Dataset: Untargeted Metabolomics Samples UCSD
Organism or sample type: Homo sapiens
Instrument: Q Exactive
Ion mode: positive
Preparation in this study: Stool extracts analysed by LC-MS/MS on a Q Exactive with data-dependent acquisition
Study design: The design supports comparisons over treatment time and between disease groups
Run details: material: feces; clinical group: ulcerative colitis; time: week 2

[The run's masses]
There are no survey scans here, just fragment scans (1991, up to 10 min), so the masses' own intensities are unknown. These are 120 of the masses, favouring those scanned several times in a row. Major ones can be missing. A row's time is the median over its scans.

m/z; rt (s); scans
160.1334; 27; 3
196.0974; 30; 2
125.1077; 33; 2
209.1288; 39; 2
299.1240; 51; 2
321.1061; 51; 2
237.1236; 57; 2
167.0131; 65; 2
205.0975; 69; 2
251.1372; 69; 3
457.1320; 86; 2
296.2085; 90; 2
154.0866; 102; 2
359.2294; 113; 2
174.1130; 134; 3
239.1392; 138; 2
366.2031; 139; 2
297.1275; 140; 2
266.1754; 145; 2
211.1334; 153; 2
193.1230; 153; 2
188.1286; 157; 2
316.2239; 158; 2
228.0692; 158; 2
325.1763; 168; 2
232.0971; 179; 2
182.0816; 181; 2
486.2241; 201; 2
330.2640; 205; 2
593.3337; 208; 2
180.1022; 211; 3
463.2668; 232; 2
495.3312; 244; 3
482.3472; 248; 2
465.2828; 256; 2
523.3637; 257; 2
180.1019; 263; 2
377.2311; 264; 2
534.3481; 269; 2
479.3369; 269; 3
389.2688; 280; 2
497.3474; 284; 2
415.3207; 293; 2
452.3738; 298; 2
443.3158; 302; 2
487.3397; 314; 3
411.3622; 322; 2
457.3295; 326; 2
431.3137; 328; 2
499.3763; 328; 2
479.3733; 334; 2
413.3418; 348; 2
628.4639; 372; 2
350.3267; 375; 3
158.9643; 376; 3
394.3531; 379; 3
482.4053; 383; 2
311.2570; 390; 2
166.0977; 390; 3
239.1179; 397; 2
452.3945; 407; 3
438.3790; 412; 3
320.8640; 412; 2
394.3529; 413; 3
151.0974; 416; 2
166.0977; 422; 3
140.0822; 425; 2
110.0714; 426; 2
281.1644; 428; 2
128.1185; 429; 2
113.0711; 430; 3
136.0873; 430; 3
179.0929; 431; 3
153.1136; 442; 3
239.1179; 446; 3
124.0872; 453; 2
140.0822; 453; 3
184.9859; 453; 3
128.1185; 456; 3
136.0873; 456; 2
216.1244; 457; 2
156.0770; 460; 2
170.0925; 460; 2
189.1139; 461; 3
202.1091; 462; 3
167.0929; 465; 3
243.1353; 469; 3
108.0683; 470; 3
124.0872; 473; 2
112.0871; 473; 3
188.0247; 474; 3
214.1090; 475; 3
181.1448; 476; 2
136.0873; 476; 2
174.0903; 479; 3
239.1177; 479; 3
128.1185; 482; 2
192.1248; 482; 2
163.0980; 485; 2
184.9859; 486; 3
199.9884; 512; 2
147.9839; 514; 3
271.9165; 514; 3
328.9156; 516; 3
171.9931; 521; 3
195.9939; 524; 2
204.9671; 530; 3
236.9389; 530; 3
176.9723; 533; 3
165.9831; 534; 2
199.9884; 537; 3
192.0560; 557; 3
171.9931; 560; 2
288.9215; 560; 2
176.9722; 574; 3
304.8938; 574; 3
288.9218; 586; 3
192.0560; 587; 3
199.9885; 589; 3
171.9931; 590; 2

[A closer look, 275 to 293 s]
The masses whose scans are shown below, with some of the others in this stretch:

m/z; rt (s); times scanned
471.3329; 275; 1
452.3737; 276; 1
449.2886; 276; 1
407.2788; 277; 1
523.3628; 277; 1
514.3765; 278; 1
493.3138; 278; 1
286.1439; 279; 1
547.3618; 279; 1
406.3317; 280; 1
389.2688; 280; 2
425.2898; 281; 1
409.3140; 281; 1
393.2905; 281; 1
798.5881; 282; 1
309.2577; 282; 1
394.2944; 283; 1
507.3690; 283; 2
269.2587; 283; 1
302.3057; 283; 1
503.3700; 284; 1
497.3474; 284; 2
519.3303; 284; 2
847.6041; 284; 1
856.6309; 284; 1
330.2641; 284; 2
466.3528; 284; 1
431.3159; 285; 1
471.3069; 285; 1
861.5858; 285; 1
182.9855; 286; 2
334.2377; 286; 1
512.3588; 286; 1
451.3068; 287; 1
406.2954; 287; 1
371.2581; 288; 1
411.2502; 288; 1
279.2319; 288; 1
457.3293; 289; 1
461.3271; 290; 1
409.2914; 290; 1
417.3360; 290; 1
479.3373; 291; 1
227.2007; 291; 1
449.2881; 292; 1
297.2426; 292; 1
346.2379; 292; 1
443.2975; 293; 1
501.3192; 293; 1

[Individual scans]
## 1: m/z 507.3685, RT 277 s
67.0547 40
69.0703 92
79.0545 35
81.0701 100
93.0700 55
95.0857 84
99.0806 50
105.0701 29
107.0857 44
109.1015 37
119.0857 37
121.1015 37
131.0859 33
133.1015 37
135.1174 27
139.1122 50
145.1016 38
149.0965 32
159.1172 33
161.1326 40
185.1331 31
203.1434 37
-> Composition C30H51O6+; not identified further. (p = 1.00)

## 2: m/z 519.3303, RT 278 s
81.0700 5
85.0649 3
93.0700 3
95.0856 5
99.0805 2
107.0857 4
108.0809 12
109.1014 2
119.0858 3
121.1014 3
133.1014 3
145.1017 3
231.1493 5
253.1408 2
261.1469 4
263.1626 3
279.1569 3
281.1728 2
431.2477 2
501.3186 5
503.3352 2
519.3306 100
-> Fragments with one fitting formula: 145.1017 C11H13+, 108.0809 C7H10N+, 107.0857 C8H11+, 95.0856 C7H11+, 81.0700 C6H9+.

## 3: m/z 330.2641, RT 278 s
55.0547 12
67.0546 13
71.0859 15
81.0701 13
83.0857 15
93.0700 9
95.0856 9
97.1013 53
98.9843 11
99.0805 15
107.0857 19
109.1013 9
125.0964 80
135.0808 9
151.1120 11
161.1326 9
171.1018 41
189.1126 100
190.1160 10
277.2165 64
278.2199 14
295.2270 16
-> Likely formula C18H32O4 ([M+NH4]+, ion C18H36NO4+). (p = 0.98) Class: Fatty Acyls.

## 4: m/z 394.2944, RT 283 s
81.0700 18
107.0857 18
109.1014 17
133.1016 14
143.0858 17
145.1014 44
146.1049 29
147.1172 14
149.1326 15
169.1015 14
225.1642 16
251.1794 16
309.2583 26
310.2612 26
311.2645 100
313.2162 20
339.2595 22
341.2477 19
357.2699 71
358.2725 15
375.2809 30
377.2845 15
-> Best ion formula, uncertain: C23H40NO4+. A better scan would help confirm this. Some main peaks are unassigned, so the spectrum may be mixed.

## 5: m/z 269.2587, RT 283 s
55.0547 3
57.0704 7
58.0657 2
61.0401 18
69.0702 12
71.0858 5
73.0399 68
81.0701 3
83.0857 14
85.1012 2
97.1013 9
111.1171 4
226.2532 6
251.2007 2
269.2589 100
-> Likely formula C16H32N2O ([M+H]+, ion C16H33N2O+). (p = 0.80)

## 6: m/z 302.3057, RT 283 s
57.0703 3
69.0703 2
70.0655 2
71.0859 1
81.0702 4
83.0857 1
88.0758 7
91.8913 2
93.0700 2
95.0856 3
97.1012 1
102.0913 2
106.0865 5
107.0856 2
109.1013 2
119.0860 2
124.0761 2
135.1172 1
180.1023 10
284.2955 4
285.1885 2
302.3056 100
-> Precursor loses H2O to 284.2955. Composition C18H40NO2+; not identified further. (p = 1.00) Class: Fatty Acyls.

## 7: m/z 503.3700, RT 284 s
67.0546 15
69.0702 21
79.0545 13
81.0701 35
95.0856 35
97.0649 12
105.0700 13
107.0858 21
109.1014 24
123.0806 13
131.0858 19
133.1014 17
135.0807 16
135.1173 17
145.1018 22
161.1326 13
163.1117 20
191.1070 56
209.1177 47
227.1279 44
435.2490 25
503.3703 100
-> Best ion formula, uncertain: C29H52NaO5+. This ion alone may not settle the call. (p = 0.54)

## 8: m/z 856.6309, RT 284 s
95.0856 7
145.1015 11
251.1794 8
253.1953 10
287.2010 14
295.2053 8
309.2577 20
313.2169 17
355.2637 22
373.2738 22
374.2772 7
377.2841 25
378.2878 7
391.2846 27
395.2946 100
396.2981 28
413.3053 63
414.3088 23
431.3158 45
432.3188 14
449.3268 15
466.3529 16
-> Fragments with one fitting formula: 145.1015 C11H13+, 95.0856 C7H11+.

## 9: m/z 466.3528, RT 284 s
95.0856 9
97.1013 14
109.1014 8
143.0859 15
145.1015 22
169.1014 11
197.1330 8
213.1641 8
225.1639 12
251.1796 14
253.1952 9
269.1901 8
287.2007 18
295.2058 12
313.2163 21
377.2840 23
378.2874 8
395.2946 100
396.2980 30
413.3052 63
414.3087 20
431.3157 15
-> Likely formula C27H44O5 ([M+NH4]+, ion C27H48NO5+). (p = 0.98). Class: Steroids and steroid derivatives.
Possible structures for C27H44O5 [M+NH4]+ (probability): 0.15 3alpha,12alpha-Dihydroxy-7-oxo-5beta-cholestan-26-oic acid, CC(CCCC(C)C1CCC2C3C(=O)CC4CC(O)CCC4(C)C3CC(O)C12C)C(=O)O | 0.04 CC1(C)CCC(C(C)(O)C2CCC3(O)C4=CCC5CC(O)C(O)CC5(C)C4CCC23C)O1 | 0.81 none of these

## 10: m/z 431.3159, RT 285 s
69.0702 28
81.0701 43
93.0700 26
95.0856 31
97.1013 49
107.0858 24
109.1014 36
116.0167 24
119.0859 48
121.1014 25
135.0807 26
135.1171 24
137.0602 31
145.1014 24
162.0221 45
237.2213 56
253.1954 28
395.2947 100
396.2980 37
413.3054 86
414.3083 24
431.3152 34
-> Comes out with scan 9, and together they fit one molecule, C27H44O5, as [M+NH4]+ there and [M+H-H2O]+ here. So this ion is probably C27H43O4+.

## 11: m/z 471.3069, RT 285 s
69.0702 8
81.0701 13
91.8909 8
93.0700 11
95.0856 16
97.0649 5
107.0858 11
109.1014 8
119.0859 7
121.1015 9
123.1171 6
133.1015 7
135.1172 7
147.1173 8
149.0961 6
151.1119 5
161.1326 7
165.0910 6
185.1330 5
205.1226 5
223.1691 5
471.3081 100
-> Elutes with scan 9, and together they fit one molecule, C27H44O5, as [M+NH4]+ there and [M+Na]+ here. That would make the ion C27H44NaO5+.

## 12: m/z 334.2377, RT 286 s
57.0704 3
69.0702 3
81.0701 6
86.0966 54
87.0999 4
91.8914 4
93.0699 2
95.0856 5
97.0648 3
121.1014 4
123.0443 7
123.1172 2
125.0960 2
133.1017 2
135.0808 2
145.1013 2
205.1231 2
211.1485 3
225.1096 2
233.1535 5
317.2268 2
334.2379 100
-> Composition C20H32NO3+; not identified further. (p = 1.00)

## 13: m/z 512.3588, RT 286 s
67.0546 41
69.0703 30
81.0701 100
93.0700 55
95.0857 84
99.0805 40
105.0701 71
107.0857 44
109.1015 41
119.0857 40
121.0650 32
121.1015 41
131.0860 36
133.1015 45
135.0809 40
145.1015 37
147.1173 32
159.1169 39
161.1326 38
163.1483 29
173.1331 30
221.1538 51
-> Likely formula C28H46O7 ([M+NH4]+, ion C28H50NO7+). (p = 0.91).
Possible structures for C28H46O7 [M+NH4]+ (probability): 0.11 Pladienolide A, CCC(O)C(C)C1OC1CC(C)C=CC=C(C)C1OC(=O)CC(O)CCC(C)(O)C(O)C=CC1C | 0.11 CCC(O)C(C)C1OC1CC(C)C=CC=CC1OC(=O)C(C)C(O)CCC(C)(O)C(O)C=CC1C | 0.05 CC=CCCC(O)C1CCC(C(O)CCCCCC(=O)CCCCC2CC(CC(C)=O)C(=O)O2)O1 | 0.73 none of these

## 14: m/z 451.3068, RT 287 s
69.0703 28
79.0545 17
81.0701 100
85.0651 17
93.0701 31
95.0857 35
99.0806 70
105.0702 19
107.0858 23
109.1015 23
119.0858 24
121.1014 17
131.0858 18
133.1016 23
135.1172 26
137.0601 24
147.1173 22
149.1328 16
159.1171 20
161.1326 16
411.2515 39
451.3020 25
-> Composition C26H43O6+; not identified further. (p = 0.95)

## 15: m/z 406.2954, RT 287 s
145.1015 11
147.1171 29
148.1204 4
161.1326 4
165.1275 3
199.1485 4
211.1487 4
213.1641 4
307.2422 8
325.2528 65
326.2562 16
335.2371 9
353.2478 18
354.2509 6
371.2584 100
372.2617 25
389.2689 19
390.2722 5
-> Composition C24H40NO4+; not identified further. (p = 1.00) Class: Steroids and steroid derivatives.

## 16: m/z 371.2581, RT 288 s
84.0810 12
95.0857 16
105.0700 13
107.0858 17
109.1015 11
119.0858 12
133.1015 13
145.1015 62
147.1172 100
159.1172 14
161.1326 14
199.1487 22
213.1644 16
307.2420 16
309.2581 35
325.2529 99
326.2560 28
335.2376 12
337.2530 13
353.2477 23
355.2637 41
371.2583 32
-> The ion is best explained as C24H35O3+.

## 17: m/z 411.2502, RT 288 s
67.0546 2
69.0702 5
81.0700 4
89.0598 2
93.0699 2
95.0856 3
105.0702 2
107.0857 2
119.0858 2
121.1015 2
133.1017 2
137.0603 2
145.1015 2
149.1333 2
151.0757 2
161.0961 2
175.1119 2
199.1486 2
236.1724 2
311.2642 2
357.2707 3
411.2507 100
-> Likely formula C24H36O4 ([M+Na]+, ion C24H36NaO4+). (p = 0.81) Class: Steroids and steroid derivatives. This ion alone may not settle the call.

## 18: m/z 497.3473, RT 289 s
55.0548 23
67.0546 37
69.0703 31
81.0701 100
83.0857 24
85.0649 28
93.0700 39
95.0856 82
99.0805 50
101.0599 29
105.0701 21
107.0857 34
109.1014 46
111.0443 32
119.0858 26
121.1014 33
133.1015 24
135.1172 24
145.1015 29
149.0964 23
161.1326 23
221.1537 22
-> Best ion formula, uncertain: C28H49O7+. A better scan would help confirm this. (p = 0.71)

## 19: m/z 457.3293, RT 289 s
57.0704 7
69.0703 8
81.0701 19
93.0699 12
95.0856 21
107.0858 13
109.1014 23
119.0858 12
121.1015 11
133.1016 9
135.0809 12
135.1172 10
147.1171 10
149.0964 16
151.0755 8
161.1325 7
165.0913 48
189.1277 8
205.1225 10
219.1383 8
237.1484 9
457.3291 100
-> Best ion formula, uncertain: C27H46NaO4+. A better scan would help confirm this. (p = 0.74)

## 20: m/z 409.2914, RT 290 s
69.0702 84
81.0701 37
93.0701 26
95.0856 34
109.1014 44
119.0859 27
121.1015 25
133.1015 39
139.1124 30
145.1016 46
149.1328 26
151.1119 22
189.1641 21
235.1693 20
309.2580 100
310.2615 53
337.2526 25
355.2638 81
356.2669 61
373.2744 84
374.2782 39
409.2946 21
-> Fragments with one fitting formula: 145.1016 C11H13+, 133.1015 C10H13+, 109.1014 C8H13+, 81.0701 C6H9+, 69.0702 C5H9+.

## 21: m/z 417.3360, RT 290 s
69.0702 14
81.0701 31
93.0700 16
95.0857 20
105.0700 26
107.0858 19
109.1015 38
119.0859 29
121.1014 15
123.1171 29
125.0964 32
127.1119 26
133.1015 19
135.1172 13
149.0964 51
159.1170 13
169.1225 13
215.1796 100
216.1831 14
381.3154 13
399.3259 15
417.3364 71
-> Composition C27H45O3+; not identified further. (p = 1.00)

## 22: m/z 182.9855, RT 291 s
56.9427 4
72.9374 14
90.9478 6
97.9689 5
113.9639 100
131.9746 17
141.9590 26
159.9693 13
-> Likely inorganic or metal-containing ion. (p = 0.80)

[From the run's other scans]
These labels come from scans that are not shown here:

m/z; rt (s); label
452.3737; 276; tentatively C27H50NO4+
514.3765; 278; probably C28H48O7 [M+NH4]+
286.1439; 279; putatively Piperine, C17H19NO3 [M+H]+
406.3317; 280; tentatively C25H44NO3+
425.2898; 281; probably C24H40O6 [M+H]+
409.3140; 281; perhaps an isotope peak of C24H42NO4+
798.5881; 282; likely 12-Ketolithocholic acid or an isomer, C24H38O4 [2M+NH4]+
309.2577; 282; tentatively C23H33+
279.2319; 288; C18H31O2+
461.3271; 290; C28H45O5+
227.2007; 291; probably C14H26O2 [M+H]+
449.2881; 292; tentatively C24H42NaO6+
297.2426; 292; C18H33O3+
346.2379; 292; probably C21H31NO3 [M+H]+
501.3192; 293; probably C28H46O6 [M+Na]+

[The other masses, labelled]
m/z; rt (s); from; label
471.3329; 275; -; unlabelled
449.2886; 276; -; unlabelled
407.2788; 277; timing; probably [M+H-H2O]+ of the molecule that gives 425.2898 (C24H40O6)
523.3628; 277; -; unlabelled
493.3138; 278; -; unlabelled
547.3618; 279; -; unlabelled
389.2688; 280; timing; probably [M+H-2H2O]+ of the molecule that gives 425.2898 (C24H40O6)
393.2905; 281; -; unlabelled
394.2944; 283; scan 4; tentatively C23H40NO4+ (the spectrum may be mixed)
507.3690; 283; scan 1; C30H51O6+
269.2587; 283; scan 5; probably C16H32N2O [M+H]+
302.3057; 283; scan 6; C18H40NO2+
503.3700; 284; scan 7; tentatively C29H52NaO5+
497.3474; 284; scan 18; tentatively C28H49O7+
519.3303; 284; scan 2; unlabelled
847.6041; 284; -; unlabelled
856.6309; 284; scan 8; unlabelled
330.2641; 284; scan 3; probably C18H32O4 [M+NH4]+
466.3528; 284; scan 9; probably C27H44O5 [M+NH4]+
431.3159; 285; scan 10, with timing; probably [M+H-H2O]+ of the molecule that gives 466.3528 (C27H44O5)
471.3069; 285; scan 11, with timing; probably [M+Na]+ of the molecule that gives 466.3528 (C27H44O5)
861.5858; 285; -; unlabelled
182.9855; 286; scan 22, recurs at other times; probably an inorganic or metal-containing ion (perhaps background, or a peak's tail)
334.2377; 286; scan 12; C20H32NO3+
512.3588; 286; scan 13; probably C28H46O7 [M+NH4]+
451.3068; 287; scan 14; C26H43O6+
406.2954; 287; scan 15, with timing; probably [M+NH4]+ of the molecule that gives 411.2502 (C24H36O4)
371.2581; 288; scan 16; C24H35O3+
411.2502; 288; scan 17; probably C24H36O4 [M+Na]+
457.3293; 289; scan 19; tentatively C27H46NaO4+
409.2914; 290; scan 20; unlabelled
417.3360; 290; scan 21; C27H45O3+
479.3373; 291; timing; probably [M+H]+ of the molecule that gives 501.3192 (C28H46O6)
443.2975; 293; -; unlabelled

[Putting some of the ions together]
- At 281 s, 3 masses probably come from one molecule, C24H40O6: 425.2898 [M+H]+, 407.2788 [M+H-H2O]+ and 389.2688 [M+H-2H2O]+.
- At 284 s, 3 masses probably come from one molecule, C27H44O5: 466.3528 [M+NH4]+, 471.3069 [M+Na]+ and 431.3159 [M+H-H2O]+.
- At 288 s, 2 masses probably come from one molecule, C24H36O4: 411.2502 [M+Na]+ and 406.2954 [M+NH4]+.
- At 293 s, 2 masses probably come from one molecule, C28H46O6: 501.3192 [M+Na]+ and 479.3373 [M+H]+.